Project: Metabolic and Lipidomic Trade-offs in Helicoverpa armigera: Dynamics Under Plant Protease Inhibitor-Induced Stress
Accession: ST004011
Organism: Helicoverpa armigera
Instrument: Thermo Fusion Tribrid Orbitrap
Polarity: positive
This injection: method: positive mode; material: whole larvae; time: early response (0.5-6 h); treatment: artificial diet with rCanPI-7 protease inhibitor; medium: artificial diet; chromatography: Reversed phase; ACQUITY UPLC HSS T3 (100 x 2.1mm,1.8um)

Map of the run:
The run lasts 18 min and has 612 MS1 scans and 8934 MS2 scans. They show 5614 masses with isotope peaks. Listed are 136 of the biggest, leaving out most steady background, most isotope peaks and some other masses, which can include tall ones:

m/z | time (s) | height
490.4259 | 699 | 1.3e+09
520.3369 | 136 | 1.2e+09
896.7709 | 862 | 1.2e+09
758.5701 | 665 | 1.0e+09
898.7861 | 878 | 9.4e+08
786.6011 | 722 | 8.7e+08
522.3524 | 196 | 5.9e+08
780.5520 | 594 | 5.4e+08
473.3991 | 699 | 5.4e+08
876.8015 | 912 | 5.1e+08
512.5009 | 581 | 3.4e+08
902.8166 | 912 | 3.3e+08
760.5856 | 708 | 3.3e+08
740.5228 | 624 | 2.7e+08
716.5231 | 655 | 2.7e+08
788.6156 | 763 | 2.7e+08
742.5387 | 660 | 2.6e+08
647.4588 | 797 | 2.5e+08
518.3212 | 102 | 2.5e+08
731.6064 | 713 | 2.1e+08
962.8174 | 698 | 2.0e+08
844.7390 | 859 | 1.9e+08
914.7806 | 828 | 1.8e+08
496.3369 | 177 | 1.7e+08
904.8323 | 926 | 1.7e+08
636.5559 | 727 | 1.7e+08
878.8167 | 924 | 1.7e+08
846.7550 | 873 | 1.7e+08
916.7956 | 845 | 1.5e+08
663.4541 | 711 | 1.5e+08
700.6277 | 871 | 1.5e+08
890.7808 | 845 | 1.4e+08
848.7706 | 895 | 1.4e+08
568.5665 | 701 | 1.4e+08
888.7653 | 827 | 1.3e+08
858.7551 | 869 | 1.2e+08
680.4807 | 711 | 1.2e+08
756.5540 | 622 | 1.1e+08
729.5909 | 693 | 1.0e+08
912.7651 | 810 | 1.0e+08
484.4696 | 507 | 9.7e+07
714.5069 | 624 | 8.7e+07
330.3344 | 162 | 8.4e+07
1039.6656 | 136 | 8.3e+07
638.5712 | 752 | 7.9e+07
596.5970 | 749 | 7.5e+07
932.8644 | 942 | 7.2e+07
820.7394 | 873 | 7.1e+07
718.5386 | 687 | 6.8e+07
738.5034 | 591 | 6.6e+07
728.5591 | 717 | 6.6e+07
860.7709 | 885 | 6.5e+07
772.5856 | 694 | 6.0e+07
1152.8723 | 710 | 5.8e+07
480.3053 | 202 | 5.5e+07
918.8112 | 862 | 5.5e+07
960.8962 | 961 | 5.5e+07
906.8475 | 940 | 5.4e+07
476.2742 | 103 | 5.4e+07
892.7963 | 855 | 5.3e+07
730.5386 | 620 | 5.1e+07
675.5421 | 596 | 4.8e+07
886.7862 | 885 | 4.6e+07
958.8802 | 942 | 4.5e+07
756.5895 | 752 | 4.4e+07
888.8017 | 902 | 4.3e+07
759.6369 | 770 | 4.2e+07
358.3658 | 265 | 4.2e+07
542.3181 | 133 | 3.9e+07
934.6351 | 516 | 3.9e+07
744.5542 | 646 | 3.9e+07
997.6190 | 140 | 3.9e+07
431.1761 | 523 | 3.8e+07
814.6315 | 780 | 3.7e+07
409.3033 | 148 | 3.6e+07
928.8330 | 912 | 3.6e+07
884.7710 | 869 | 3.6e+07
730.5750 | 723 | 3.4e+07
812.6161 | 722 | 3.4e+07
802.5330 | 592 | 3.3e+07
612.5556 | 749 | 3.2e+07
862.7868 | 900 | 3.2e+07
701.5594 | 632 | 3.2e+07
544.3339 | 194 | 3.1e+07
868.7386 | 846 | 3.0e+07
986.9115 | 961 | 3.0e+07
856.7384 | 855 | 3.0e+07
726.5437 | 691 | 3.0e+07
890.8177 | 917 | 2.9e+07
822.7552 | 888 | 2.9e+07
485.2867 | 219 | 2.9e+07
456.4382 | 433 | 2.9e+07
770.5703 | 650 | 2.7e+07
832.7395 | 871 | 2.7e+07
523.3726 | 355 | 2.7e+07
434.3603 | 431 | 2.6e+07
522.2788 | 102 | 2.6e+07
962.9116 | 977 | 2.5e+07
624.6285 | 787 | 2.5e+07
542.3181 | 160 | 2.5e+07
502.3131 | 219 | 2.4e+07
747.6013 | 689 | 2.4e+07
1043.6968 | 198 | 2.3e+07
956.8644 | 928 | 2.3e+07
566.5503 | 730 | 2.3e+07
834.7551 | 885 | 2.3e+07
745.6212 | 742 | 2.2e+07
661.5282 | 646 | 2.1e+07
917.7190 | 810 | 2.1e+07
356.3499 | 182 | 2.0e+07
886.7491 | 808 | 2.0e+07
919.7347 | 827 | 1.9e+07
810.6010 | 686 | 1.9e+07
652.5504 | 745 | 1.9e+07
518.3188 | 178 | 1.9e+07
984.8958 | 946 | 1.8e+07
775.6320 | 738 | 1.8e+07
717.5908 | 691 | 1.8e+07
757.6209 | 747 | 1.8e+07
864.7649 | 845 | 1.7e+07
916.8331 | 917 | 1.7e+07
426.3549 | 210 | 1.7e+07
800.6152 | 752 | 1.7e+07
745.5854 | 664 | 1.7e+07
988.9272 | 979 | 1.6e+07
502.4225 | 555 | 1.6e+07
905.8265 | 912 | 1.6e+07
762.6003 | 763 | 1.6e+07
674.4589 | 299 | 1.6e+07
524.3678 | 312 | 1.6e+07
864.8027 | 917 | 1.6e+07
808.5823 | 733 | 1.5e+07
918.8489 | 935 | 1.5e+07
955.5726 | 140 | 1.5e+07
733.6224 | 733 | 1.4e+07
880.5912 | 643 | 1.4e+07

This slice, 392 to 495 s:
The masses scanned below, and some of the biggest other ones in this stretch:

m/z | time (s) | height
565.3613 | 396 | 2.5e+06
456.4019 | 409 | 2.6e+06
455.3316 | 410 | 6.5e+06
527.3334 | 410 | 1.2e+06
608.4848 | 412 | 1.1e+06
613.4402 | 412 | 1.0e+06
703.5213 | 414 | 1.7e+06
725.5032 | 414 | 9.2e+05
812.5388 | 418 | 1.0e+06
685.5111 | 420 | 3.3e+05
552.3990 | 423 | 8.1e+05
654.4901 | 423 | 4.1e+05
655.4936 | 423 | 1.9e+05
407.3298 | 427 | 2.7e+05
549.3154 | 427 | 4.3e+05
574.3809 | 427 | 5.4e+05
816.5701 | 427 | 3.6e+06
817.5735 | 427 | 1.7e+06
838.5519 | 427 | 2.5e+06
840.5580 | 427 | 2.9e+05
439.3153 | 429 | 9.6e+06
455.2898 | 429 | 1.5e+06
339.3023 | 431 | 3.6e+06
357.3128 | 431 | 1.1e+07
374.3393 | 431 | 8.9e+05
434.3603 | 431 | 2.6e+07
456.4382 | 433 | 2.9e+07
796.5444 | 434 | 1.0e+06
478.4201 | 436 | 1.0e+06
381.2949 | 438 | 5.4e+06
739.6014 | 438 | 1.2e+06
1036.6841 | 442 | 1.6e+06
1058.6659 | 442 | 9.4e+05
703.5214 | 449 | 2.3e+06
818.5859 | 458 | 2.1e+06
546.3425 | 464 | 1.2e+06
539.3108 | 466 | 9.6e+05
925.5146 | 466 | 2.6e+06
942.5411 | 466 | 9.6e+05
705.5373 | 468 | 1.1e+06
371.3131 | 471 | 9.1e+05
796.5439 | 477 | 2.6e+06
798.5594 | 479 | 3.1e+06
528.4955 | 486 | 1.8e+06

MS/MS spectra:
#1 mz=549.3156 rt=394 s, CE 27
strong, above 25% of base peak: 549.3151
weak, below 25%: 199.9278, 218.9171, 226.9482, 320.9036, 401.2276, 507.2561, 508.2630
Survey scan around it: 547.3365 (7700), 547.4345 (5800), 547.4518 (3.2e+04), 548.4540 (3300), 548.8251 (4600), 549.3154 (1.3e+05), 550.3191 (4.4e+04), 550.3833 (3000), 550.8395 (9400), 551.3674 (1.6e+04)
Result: Best ion formula, uncertain: C32H46NaO6+. This ion alone may not settle the call.

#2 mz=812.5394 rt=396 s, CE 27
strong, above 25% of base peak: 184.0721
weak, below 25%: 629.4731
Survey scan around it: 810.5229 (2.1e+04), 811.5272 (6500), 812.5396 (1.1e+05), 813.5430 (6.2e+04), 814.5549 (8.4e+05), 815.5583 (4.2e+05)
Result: [M+H]+ of C44H78NO10P; a weak lead is CCCCCC=CCC1OC1CCCCCCCC(=O)OC(COC(=O)CCCCCCCCc1oc(CCC)c(C)c1C)COP(=O)([O-])OCC[N+](C)(C)C or something close to it.
Peaks:
184.0721: C5H15NO4P+

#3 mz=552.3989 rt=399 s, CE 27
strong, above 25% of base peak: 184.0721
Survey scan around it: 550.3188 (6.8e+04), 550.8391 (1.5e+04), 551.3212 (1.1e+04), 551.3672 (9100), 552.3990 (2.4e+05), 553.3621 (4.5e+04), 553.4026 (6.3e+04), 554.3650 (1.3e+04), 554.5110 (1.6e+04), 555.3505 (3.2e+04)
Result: Likely the lipid LPC 20:0 or its isomer PC O-20:0 (C28H58NO7P, [M+H]+).
Peaks:
184.0721: C5H15NO4P+

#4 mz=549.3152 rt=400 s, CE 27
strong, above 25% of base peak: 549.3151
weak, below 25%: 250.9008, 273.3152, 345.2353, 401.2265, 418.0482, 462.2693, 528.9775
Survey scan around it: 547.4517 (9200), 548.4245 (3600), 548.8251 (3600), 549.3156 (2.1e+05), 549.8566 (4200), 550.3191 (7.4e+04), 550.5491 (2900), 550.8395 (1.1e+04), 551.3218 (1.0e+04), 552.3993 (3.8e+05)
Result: Best ion formula, uncertain: C32H46NaO6+. This ion alone may not settle the call.
Peaks:
345.2353: C20H34NaO3+
401.2265: C22H34NaO5+
549.3151: C32H46NaO6+ (precursor)

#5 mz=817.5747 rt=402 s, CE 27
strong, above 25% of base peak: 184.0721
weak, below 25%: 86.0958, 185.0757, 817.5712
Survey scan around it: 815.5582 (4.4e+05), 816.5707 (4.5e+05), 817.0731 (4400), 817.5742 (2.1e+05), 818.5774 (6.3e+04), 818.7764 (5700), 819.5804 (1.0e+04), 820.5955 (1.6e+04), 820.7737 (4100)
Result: Likely the lipid PC 36:3;O2 (C44H82NO10P, [M+H]+). What was isolated is the M+1 isotope of that ion.

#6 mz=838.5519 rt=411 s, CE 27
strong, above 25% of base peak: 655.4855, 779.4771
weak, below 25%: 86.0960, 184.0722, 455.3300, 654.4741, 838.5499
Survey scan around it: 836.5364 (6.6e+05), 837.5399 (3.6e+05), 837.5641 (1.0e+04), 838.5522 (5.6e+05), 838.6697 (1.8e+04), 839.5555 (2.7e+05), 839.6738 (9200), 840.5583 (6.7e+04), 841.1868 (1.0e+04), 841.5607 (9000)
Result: Best ion formula, uncertain: C44H82NNaO10P+. This ion alone may not settle the call.
Peaks:
86.0960: C5H12N+
779.4771: C41H73NaO10P+ (C3H9N lost)
838.5499: C44H82NNaO10P+ (precursor)

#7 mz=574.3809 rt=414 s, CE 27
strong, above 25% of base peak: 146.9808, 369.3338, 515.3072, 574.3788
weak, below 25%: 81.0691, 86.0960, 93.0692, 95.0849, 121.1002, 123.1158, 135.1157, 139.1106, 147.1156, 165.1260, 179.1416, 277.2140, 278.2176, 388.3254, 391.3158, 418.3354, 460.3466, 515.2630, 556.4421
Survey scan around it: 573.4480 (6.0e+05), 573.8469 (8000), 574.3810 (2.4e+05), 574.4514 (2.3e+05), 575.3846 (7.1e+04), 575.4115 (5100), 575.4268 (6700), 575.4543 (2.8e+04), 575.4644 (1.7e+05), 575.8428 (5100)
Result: This mass peaks at the same time as that of scan 3, and the two masses fit one molecule, C28H58NO7P, as [M+H]+ there and [M+Na]+ here. The ion is then C28H58NNaO7P+.
Possible structures for C28H58NO7P [M+Na]+ (probability):
CC(C)CCCCCCCCCCCCCC(C)CC(=O)OCC(O)COP(=O)([O-])OCC[N+](C)(C)C, p=0.25
CCCCCCCCCCCCCCCCOC(C)(C)C(COP(=O)([O-])OCC[N+](C)(C)C)OC(C)=O, p=0.08
other, p=0.67
Peaks:
81.0691: C6H9+
86.0960: C5H12N+
121.1002: C9H13+
123.1158: C9H15+
139.1106: C9H15O+
146.9808: C2H5NaO4P+
147.1156: C11H15+
165.1260: C11H17O+
369.3338: C23H45O3+
460.3466: C23H52NNaO4P+
515.3072: C25H49NaO7P+ (C3H9N lost)
574.3788: C28H58NNaO7P+ (precursor)

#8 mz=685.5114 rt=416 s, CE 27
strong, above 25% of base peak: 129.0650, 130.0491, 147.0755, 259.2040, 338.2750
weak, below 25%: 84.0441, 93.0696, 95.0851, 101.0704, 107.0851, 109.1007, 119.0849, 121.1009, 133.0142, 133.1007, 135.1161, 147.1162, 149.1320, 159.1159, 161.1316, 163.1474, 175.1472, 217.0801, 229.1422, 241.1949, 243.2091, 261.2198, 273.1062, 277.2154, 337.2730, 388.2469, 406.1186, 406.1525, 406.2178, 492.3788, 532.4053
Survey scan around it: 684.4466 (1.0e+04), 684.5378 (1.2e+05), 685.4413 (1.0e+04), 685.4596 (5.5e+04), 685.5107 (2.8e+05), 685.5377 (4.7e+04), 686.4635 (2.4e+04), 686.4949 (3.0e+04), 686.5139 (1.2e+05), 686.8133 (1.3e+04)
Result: Ion C41H69N2O6+, likely [M+H]+ of C41H68N2O6; structure open. Class: Carboxylic acids and derivatives.
Peaks:
84.0441: C4H6NO+
93.0696: C7H9+
95.0851: C7H11+
101.0704: C4H9N2O+
107.0851: C8H11+
109.1007: C8H13+
119.0849: C9H11+
121.1009: C9H13+
129.0650: C5H9N2O2+
130.0491: C5H8NO3+
133.1007: C10H13+
135.1161: C10H15+
147.0755: C5H11N2O3+
147.1162: C11H15+
149.1320: C11H17+
159.1159: C12H15+
161.1316: C12H17+
163.1474: C12H19+
175.1472: C13H19+
217.0801: C8H13N2O5+
229.1422: C12H21O4+
241.1949: C18H25+
243.2091: C18H27+
259.2040: C18H27O+
261.2198: C18H29O+
273.1062: C11H17N2O6+
277.2154: C18H29O2+
337.2730: C21H37O3+
388.2469: C23H34NO4+
406.2178: C22H32NO6+
492.3788: C33H50NO2+

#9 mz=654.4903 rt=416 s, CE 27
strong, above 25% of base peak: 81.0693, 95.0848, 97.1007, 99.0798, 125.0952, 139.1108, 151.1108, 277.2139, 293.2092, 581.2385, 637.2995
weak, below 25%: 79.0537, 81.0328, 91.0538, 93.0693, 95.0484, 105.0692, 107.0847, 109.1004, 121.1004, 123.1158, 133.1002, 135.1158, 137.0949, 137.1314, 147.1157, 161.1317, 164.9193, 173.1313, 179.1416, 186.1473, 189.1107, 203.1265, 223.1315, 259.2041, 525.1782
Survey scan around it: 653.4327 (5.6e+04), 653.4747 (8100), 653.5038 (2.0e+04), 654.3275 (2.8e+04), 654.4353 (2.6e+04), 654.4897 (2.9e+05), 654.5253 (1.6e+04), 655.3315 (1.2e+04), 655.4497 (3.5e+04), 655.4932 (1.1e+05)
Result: Small ions: 173.1313 C13H17+, 161.1317 C12H17+, 147.1157 C11H15+, 137.1314 C10H17+, 135.1158 C10H15+, 133.1002 C10H13+, 123.1158 C9H15+, 121.1004 C9H13+, 109.1004 C8H13+, 107.0847 C8H11+, 105.0692 C8H9+, 97.1007 C7H13+, 95.0848 C7H11+, 93.0693 C7H9+, 91.0538 C7H7+, 81.0693 C6H9+, 79.0537 C6H7+. No formula scored well. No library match.

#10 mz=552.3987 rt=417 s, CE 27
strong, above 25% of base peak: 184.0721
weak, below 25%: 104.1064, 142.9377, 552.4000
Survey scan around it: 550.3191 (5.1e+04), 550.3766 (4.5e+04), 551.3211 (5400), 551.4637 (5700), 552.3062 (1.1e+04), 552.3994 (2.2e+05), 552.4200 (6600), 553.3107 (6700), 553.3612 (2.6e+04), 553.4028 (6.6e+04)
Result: Likely the lipid LPC 20:0 or its isomer PC O-20:0 (C28H58NO7P, [M+H]+).
Peaks:
104.1064: C5H14NO+
184.0721: C5H15NO4P+
552.4000: C28H59NO7P+ (precursor)

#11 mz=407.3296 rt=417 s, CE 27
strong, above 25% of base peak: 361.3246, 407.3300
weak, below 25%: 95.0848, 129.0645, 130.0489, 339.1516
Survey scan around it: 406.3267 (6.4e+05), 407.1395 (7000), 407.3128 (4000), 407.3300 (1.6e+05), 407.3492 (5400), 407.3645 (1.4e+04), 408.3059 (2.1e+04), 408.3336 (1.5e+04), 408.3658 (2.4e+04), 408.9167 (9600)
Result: Losses from the precursor: CH2O2 to 361.3246. No formula scored well. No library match.

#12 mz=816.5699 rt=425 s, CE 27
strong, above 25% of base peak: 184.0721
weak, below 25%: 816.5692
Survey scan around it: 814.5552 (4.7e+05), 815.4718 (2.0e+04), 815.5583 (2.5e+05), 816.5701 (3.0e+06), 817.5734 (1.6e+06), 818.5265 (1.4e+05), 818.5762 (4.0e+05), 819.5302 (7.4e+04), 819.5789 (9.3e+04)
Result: Likely the lipid PC 36:3;O2 (C44H82NO10P, [M+H]+).
Peaks:
184.0721: C5H15NO4P+
816.5692: C44H83NO10P+ (precursor)

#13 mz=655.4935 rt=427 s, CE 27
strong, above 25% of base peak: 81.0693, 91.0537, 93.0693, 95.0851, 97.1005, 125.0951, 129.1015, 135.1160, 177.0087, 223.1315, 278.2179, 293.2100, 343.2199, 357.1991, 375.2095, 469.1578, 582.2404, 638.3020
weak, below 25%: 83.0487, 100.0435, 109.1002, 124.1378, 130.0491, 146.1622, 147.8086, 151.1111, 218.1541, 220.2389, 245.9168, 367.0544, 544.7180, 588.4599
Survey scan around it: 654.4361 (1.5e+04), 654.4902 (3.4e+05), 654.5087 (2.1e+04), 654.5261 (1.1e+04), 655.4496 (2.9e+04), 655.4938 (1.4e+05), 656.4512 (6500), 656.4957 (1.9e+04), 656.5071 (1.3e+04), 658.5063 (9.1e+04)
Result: Small ions: 135.1160 C10H15+, 130.0491 C5H8NO3+, 109.1002 C8H13+, 97.1005 C7H13+, 95.0851 C7H11+, 93.0693 C7H9+, 91.0537 C7H7+, 81.0693 C6H9+. Often a marker: 91.0537 (benzyl or tropylium); isomers are possible. No formula scored well. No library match.

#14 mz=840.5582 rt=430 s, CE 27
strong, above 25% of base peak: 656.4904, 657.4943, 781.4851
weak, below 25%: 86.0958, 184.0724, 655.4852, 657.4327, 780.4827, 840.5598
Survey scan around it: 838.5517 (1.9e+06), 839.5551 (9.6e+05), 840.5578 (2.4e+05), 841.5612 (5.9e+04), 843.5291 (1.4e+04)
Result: Losses from the precursor: C3H9N to 781.4851. Small ions: 86.0958 C5H12N+. No formula scored well. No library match.

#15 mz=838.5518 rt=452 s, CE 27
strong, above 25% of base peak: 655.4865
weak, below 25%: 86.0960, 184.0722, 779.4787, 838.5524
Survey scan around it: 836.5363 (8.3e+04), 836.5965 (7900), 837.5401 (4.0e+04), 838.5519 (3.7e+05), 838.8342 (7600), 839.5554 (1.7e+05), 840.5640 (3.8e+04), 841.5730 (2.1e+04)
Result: This mass peaks at the same time as that of scan 12, and the two masses fit one molecule, C44H82NO10P, as [M+H]+ there and [M+Na]+ here. Likely the lipid PC 36:3;O2 (C44H82NO10P, [M+Na]+). This ion alone may not settle the call.
Peaks:
86.0960: C5H12N+
779.4787: C41H73NaO10P+ (C3H9N lost)
838.5524: C44H82NNaO10P+ (precursor)

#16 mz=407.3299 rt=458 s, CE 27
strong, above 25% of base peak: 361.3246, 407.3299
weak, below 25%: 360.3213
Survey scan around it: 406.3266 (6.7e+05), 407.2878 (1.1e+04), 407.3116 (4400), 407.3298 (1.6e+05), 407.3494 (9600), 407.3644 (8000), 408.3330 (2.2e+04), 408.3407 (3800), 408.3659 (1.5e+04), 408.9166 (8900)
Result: Best ion formula, uncertain: C23H45NNaO3+. What was isolated is the M+1 isotope of that ion.

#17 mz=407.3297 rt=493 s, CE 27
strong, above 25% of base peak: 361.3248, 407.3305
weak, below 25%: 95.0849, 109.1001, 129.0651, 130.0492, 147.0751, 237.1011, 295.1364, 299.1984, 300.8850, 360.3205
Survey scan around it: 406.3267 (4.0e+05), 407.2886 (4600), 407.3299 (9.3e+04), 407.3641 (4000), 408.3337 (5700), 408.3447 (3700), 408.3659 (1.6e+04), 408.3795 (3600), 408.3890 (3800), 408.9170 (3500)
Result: Best ion formula, uncertain: C23H45NNaO3+. What was isolated is the M+1 isotope of that ion.

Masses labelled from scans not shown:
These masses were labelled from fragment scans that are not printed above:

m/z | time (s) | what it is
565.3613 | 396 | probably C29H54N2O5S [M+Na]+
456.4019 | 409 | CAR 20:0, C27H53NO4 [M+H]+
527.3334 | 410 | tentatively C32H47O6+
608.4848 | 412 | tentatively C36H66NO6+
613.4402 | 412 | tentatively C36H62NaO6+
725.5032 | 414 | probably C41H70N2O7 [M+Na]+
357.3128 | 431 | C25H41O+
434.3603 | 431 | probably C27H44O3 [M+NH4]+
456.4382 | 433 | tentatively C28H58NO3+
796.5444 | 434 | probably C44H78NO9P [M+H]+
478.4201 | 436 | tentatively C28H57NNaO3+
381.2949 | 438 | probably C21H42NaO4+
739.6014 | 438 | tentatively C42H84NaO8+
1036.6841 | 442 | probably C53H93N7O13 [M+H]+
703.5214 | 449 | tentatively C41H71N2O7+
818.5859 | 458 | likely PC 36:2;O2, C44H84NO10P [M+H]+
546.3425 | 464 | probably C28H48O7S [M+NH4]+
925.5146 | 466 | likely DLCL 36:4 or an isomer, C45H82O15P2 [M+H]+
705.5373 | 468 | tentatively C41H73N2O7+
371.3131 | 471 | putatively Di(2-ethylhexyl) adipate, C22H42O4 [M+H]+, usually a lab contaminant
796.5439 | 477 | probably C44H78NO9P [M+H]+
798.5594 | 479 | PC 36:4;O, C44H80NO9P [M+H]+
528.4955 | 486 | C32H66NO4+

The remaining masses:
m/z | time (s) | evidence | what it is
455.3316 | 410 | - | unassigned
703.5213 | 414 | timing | probably [M+H]+ of the molecule that gives 725.5032 (C41H70N2O7)
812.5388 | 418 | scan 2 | tentatively CCCCCC=CCC1OC1CCCCCCCC(=O)OC(COC(=O)CCCCCCCCc1oc(CCC)c(C)c1C)COP(=O)([O-])OCC[N+](C)(C)C or an isomer, C44H78NO10P [M+H]+
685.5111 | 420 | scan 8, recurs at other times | probably C41H68N2O6 [M+H]+ (perhaps background, or a peak's tail)
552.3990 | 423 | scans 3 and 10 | likely LPC 20:0 or its isomer PC O-20:0, C28H58NO7P [M+H]+, often an added standard
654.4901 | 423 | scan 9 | unassigned
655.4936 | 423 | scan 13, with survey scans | probably an isotope peak of 654.4901
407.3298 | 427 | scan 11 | unassigned
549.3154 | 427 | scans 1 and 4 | tentatively C32H46NaO6+
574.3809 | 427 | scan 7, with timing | probably [M+Na]+ of the molecule that gives 552.3990 (likely LPC 20:0 or its isomer PC O-20:0), often an added standard
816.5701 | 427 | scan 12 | likely PC 36:3;O2, C44H82NO10P [M+H]+
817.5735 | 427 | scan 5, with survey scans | probably an isotope peak of 816.5701
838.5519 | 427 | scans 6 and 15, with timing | probably [M+Na]+ of the molecule that gives 816.5701 (likely PC 36:3;O2)
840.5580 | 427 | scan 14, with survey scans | probably an isotope peak of 838.5519
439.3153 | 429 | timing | probably [M+Na]+ of the molecule that gives 434.3603 (C27H44O3)
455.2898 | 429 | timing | probably [M+K]+ of the molecule that gives 434.3603 (C27H44O3)
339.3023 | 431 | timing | probably [M+H-H2O]+ of the molecule that gives 357.3128 (C25H40O)
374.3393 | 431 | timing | probably [M+NH4]+ of the molecule that gives 357.3128 (C25H40O)
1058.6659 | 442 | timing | probably [M+Na]+ of the molecule that gives 1036.6841 (C53H93N7O13)
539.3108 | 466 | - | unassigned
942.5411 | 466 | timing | probably [M+NH4]+ of the molecule that gives 925.5146 (likely DLCL 36:4 or an isomer)

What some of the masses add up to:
- At 414 s, 2 masses probably come from one molecule, C41H70N2O7: 725.5032 [M+Na]+ and 703.5213 [M+H]+.
- At 423 s, 2 masses probably come from one molecule, likely LPC 20:0 or its isomer PC O-20:0 (C28H58NO7P), often an added standard: 552.3990 [M+H]+ and 574.3809 [M+Na]+.
- At 427 s, 2 masses probably come from one molecule, likely PC 36:3;O2 (C44H82NO10P): 816.5701 [M+H]+ and 838.5519 [M+Na]+.
- At 431 s, 3 masses probably come from one molecule, C27H44O3: 434.3603 [M+NH4]+, 439.3153 [M+Na]+ and 455.2898 [M+K]+.
- At 431 s, 3 masses probably come from one molecule, C25H40O: 357.3128 [M+H]+, 374.3393 [M+NH4]+ and 339.3023 [M+H-H2O]+.
- At 442 s, 2 masses probably come from one molecule, C53H93N7O13: 1036.6841 [M+H]+ and 1058.6659 [M+Na]+.
- At 466 s, 2 masses probably come from one molecule, likely DLCL 36:4 or an isomer (C45H82O15P2): 925.5146 [M+H]+ and 942.5411 [M+NH4]+.